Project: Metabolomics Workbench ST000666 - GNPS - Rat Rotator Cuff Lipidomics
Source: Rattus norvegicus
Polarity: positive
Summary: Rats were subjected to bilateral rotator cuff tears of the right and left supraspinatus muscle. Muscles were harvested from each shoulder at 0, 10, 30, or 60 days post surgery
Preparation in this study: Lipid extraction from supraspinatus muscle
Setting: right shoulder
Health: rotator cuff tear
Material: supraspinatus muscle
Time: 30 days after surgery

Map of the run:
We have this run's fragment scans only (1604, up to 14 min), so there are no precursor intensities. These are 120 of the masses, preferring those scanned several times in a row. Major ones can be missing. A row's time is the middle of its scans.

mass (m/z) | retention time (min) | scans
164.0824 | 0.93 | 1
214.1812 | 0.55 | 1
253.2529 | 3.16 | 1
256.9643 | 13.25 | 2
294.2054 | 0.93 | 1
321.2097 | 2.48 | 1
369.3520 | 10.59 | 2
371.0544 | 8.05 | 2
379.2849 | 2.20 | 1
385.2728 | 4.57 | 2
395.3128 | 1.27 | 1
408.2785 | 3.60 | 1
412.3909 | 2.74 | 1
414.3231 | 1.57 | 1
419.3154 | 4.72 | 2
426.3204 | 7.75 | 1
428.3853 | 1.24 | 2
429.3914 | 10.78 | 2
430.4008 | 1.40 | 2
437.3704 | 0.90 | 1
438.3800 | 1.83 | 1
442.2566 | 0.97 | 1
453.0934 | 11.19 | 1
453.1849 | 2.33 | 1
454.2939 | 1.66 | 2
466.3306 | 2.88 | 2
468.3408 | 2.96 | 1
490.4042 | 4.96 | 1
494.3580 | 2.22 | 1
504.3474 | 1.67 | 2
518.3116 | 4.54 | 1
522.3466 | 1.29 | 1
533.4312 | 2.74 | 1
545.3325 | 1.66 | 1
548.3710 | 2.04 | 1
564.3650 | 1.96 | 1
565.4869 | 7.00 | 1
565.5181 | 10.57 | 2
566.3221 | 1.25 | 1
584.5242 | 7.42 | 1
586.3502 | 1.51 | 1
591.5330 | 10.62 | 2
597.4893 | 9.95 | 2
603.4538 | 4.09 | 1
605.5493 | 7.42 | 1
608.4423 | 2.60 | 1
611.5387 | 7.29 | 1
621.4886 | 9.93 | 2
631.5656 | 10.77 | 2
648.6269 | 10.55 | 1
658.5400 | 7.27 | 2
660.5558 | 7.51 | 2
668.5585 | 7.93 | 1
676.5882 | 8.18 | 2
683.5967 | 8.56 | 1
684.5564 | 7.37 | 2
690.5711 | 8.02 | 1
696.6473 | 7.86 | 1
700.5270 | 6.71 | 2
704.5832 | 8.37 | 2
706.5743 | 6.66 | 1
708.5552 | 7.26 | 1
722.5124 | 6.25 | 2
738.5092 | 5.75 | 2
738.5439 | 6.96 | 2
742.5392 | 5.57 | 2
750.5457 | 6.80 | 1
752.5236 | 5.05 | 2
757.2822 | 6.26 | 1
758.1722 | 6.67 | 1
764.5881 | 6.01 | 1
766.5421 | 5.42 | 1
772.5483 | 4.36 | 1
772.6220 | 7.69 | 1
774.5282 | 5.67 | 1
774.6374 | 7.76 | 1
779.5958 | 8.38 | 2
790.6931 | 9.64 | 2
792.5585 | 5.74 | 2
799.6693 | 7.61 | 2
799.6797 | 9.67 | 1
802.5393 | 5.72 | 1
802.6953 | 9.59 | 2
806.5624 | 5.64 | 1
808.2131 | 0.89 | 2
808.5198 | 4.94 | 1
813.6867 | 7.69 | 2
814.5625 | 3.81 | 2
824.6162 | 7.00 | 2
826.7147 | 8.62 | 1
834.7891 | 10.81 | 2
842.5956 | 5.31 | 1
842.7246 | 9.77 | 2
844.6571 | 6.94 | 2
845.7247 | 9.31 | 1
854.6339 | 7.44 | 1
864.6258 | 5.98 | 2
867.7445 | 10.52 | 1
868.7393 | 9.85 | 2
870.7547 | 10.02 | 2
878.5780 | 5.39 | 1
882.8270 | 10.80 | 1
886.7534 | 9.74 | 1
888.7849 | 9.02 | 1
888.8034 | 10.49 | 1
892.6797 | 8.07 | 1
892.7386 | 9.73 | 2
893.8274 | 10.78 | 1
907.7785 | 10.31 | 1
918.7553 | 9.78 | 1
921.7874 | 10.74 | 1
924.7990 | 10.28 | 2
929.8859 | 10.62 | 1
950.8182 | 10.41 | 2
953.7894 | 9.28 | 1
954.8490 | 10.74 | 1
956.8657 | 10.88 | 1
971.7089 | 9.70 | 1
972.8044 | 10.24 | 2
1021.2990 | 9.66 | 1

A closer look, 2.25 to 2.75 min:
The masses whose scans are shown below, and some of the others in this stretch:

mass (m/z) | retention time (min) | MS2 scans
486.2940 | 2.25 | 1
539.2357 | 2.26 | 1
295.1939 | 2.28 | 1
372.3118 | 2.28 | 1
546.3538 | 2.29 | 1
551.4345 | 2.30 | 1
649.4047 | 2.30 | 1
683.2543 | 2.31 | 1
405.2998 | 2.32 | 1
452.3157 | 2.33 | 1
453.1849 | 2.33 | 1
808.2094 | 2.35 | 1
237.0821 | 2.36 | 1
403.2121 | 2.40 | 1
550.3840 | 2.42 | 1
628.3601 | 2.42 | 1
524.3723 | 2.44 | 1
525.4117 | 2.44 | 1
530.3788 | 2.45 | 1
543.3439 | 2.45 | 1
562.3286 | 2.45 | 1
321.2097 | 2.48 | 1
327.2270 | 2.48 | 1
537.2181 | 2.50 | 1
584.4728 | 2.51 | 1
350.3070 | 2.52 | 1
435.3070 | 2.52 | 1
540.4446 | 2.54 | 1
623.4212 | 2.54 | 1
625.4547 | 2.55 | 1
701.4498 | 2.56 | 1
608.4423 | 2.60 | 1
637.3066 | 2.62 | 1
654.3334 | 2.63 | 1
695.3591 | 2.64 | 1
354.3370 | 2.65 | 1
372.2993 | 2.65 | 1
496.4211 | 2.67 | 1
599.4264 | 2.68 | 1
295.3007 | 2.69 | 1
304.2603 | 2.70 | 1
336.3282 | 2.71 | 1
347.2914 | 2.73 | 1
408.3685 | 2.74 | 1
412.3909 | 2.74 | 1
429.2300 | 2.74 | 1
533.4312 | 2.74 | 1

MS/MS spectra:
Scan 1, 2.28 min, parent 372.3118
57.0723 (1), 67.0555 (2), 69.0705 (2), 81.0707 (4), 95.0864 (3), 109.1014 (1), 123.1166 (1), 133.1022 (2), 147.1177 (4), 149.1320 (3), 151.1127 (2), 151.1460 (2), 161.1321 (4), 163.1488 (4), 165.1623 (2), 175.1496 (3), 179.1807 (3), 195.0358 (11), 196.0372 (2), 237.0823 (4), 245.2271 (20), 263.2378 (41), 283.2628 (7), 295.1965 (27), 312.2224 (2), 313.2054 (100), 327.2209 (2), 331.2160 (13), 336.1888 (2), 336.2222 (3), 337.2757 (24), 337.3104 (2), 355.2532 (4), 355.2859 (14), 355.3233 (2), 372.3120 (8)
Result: Composition C21H42NO4+; not identified further. Some main peaks are unassigned, so the spectrum may be mixed.

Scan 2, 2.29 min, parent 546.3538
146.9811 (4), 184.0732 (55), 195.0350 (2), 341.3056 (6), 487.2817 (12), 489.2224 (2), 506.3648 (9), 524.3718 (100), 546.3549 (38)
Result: Composition C26H54NNaO7P+; not identified further.

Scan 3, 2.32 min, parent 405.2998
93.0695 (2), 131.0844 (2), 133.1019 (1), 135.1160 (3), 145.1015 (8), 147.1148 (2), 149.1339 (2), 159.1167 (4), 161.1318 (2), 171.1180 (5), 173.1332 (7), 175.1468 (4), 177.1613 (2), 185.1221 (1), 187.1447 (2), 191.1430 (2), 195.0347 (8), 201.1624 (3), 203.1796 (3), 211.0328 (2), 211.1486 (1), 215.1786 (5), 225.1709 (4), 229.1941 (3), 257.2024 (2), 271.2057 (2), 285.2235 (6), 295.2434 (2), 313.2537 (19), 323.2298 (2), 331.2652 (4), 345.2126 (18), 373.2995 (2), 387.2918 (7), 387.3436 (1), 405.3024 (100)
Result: Probably MG 22:5, C25H40O4, as [M+H]+.

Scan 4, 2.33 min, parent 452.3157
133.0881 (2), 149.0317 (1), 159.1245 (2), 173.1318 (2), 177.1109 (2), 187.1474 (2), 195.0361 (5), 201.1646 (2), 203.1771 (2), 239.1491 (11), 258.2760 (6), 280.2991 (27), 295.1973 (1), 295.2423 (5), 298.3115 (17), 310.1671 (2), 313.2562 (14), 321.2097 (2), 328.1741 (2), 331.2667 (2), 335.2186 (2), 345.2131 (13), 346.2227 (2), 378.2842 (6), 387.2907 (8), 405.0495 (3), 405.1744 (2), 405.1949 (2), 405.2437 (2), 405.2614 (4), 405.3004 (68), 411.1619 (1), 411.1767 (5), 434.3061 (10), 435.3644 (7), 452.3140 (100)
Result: Tentative composition C22H47NO6P+. A better scan would help confirm this. (p = 0.68).
Fragment ions: 452.3140 C22H47NO6P+ (precursor); 298.3115 C19H40NO+; 280.2991 C19H38N+

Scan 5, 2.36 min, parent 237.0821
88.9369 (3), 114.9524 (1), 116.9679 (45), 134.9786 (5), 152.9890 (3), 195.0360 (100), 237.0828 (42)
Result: Likely inorganic or metal-containing ion. (p = 0.93)

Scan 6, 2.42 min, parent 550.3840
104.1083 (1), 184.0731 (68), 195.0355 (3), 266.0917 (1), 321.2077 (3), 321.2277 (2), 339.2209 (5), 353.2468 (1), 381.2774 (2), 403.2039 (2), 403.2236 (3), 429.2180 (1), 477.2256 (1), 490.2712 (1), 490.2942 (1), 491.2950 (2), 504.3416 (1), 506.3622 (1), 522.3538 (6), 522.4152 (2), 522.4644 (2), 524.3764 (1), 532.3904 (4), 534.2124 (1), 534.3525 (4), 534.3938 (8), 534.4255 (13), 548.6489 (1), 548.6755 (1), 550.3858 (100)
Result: Candidate ion formulas, none certain: C28H57NO7P+, score 0.14.

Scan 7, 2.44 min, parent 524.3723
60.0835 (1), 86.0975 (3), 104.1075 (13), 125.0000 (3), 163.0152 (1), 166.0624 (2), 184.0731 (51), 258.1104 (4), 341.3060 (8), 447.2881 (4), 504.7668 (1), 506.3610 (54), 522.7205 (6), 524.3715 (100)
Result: lysophosphatidylcholine; LPC 18:0; C26H54NO7P; [M+H]+.
Fragment ions: 524.3715 C26H55NO7P+ (precursor); 506.3610 C26H53NO6P+ (loss of H2O); 447.2881 C23H44O6P+; 341.3060 C21H41O3+; 258.1104 C8H21NO6P+; 184.0731 C5H15NO4P+; 125.0000 C2H6O4P+; 104.1075 C5H14NO+

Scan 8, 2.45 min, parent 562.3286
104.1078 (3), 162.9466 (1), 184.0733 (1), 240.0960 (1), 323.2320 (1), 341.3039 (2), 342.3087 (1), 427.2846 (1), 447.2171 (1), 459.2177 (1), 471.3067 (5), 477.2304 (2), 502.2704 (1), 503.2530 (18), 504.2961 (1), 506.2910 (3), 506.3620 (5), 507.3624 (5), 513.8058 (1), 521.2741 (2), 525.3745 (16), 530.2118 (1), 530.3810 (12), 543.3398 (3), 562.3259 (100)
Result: Appears at about the same time as scan 7, and the two masses fit one molecule, C26H54NO7P, as [M+H]+ there and [M+K]+ here. So this ion is probably C26H54KNO7P+.

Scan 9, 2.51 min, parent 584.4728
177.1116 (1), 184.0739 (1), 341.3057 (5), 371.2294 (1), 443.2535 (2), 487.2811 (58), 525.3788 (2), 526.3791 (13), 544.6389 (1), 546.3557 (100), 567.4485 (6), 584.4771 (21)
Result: Composition C30H66NO9+; not identified further. A better scan would help confirm this. Some main peaks are unassigned, so the spectrum may be mixed.

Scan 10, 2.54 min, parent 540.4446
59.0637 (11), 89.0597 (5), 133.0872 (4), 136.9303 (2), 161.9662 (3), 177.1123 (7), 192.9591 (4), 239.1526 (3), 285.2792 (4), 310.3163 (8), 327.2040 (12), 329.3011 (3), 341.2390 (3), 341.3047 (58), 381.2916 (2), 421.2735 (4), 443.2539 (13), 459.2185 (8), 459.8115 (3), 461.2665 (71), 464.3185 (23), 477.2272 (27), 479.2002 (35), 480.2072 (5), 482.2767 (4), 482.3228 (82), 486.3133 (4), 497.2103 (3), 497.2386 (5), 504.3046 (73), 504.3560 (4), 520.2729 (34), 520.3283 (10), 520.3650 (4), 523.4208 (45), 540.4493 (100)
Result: Tentative composition C28H62NO8+. A better scan would help confirm this. Some main peaks are unassigned, so the spectrum may be mixed.

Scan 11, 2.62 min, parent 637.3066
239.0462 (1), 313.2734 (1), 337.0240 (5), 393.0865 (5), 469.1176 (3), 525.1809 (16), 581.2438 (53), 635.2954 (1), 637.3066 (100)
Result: Tentative composition C33H51O8P2+. Another ion of the same compound would help confirm this. (p = 0.76).
Fragment ions: 637.3066 C33H51O8P2+ (precursor); 581.2438 C29H43O8P2+ (loss of C4H8); 525.1809 C25H35O8P2+; 469.1176 C21H27O8P2+; 393.0865 C15H23O8P2+; 337.0240 C11H15O8P2+

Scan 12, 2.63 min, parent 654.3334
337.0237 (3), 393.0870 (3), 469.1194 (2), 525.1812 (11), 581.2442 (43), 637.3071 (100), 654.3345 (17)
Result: Tentatively CC(C)(C)c1ccc(OP2(=O)OCC3(CO2)COP(=O)(Oc2ccc(C(C)(C)C)cc2C(C)(C)C)OC3)c(C(C)(C)C)c1 (C33H50O8P2, [M+NH4]+). (p = 0.63).
Ranked candidates for C33H50O8P2 [M+NH4]+: CC(C)(C)c1ccc(OP2(=O)OCC3(CO2)COP(=O)(Oc2ccc(C(C)(C)C)cc2C(C)(C)C)OC3)c(C(C)(C)C)c1: 63%; something else: 37%
Fragment ions: 654.3345 C33H54NO8P2+ (precursor); 637.3071 C33H51O8P2+ (loss of NH3); 581.2442 C29H43O8P2+ (loss of C4H11N); 525.1812 C25H35O8P2+

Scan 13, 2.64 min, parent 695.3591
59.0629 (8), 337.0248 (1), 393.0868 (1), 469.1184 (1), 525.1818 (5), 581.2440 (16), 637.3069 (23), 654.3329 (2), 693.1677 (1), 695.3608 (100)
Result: Tentative composition C35H57N2O8P2+. Another ion of the same compound would help confirm this. (p = 0.73).
Fragment ions: 695.3608 C35H57N2O8P2+ (precursor); 654.3329 C33H54NO8P2+ (loss of C2H3N); 637.3069 C33H51O8P2+ (loss of C2H6N2); 581.2440 C29H43O8P2+; 525.1818 C25H35O8P2+

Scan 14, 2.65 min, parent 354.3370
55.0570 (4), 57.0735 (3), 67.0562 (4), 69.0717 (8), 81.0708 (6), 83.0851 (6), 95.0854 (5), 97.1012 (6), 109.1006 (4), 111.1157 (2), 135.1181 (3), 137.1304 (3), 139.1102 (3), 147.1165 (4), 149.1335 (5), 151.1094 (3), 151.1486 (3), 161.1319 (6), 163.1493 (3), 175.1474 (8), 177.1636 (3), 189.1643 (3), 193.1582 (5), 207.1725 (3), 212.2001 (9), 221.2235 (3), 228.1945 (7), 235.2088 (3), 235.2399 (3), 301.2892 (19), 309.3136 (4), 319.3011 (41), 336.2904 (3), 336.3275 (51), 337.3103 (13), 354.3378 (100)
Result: Composition C22H44NO2+; not identified further. (p = 1.00).
Fragment ions: 354.3378 C22H44NO2+ (precursor); 337.3103 C22H41O2+ (loss of NH3); 336.3275 C22H42NO+ (loss of H2O); 319.3011 C22H39O+ (loss of H2O + NH3); 309.3136 C21H41O+ (loss of CH3NO); 301.2892 C22H37+ (loss of 2 H2O + NH3); 228.1945 C13H26NO2+; 212.2001 C13H26NO+; 193.1582 C13H21O+; 189.1643 C14H21+; 177.1636 C13H21+; 175.1474 C13H19+; 161.1319 C12H17+; 151.1486 C11H19+; 147.1165 C11H15+; 109.1006 C8H13+; 97.1012 C7H13+; 95.0854 C7H11+; 83.0851 C6H11+; 81.0708 C6H9+

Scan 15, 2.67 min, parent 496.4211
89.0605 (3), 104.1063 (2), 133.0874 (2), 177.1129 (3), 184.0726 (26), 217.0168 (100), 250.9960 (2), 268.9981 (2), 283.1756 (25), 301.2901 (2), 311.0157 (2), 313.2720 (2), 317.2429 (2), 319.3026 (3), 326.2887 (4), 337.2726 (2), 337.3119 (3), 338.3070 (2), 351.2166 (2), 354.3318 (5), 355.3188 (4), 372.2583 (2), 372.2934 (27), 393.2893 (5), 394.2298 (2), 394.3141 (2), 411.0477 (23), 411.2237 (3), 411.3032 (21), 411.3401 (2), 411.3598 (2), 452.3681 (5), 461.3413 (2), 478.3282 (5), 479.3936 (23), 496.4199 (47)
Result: Tentative composition C26H58NO7+.

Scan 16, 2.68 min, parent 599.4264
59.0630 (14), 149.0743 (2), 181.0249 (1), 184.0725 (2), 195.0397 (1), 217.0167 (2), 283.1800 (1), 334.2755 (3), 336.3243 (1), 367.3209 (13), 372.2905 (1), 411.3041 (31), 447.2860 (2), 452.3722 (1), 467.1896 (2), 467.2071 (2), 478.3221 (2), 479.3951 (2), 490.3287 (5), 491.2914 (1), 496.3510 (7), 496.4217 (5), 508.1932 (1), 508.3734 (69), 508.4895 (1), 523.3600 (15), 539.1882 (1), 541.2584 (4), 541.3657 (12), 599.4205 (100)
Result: Candidate ion formulas, none certain: C32H59N2O8+, score 0.11.

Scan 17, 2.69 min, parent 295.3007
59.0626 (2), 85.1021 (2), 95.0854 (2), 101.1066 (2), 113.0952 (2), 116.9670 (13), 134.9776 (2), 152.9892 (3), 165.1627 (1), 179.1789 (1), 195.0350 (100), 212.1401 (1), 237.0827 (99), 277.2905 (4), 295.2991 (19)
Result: Composition C20H39O+; not identified further. Possibly formed in the source. Some main peaks are unassigned, so the spectrum may be mixed.

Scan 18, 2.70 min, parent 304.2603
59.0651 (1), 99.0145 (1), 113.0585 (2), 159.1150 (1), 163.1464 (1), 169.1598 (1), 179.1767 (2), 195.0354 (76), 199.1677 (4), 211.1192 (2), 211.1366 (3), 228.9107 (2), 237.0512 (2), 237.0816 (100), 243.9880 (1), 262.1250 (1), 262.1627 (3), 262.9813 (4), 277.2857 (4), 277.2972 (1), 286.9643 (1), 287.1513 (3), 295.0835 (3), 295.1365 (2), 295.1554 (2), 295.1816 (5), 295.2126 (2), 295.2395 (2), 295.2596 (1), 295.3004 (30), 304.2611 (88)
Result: Composition C18H35NNaO+; not identified further. Another ion of the same compound would help confirm this. Some main peaks are unassigned, so the spectrum may be mixed.

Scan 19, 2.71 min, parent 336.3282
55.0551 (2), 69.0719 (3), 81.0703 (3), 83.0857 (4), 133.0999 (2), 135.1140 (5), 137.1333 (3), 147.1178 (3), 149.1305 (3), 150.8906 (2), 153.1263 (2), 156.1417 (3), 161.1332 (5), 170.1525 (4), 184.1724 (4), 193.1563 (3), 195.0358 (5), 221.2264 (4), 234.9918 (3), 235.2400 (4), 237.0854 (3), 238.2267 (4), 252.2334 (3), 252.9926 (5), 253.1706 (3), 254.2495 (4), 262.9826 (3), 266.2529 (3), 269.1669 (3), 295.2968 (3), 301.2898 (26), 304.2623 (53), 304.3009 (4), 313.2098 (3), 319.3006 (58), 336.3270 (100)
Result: Tentative composition C22H42NO+. A better scan would help confirm this. (p = 0.88).
Fragment ions: 336.3270 C22H42NO+ (precursor); 319.3006 C22H39O+ (loss of NH3); 304.3009 C21H38N+ (loss of CH4O); 301.2898 C22H37+ (loss of H2O + NH3); 252.2334 C16H30NO+ (loss of C6H12); 221.2264 C16H29+; 161.1332 C12H17+; 147.1178 C11H15+; 137.1333 C10H17+; 83.0857 C6H11+; 81.0703 C6H9+; 55.0551 C4H7+

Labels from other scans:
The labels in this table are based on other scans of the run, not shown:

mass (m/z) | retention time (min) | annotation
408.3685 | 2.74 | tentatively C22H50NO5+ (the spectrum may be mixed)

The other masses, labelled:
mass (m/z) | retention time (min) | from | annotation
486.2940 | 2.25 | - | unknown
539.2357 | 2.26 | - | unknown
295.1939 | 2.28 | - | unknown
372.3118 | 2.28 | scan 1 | probably C21H42NO4+ (the spectrum may be mixed)
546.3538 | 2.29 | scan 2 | probably C26H54NNaO7P+
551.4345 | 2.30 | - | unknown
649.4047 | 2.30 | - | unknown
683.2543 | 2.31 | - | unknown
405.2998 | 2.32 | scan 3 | likely MG 22:5, C25H40O4 [M+H]+
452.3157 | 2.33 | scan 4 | tentatively C22H47NO6P+
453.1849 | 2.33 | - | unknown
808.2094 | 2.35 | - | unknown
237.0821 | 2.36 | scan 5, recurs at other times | probably an inorganic or metal-containing ion (perhaps background, or a peak's tail)
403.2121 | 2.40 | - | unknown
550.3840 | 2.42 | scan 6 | unknown
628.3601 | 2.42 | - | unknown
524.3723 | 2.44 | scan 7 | LPC 18:0, C26H54NO7P [M+H]+
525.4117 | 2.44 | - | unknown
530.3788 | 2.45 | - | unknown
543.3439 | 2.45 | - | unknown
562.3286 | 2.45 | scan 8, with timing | probably [M+K]+ of the molecule that gives 524.3723 (LPC 18:0)
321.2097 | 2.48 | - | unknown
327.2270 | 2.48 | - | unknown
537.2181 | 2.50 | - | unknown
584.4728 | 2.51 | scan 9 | probably C30H66NO9+ (the spectrum may be mixed)
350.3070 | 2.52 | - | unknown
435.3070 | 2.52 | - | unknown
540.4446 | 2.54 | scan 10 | tentatively C28H62NO8+ (the spectrum may be mixed)
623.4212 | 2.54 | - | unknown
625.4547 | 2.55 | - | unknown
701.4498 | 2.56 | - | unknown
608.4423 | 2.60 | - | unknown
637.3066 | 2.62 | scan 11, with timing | probably [M+H]+ of the molecule that gives 654.3334 (C33H50O8P2), usually a lab contaminant
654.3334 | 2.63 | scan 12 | tentatively CC(C)(C)c1ccc(OP2(=O)OCC3(CO2)COP(=O)(Oc2ccc(C(C)(C)C)cc2C(C)(C)C)OC3)c(C(C)(C)C)c1, C33H50O8P2 [M+NH4]+, usually a lab contaminant
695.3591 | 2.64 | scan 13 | tentatively C35H57N2O8P2+
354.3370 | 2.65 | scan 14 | C22H44NO2+
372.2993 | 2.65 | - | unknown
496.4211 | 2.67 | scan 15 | tentatively C26H58NO7+
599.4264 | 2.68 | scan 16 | unknown
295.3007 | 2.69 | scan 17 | probably C20H39O+ (the spectrum may be mixed)
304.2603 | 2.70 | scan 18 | probably C18H35NNaO+ (the spectrum may be mixed)
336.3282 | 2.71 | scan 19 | tentatively C22H42NO+
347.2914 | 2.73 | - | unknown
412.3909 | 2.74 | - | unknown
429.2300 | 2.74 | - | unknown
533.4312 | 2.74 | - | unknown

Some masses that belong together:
- At 2.44 min, 2 masses probably come from one molecule, LPC 18:0 (C26H54NO7P): 524.3723 [M+H]+ and 562.3286 [M+K]+.
- At 2.63 min, 2 masses probably come from one molecule, tentatively CC(C)(C)c1ccc(OP2(=O)OCC3(CO2)COP(=O)(Oc2ccc(C(C)(C)C)cc2C(C)(C)C)OC3)c(C(C)(C)C)c1 (C33H50O8P2), usually a lab contaminant: 654.3334 [M+NH4]+ and 637.3066 [M+H]+.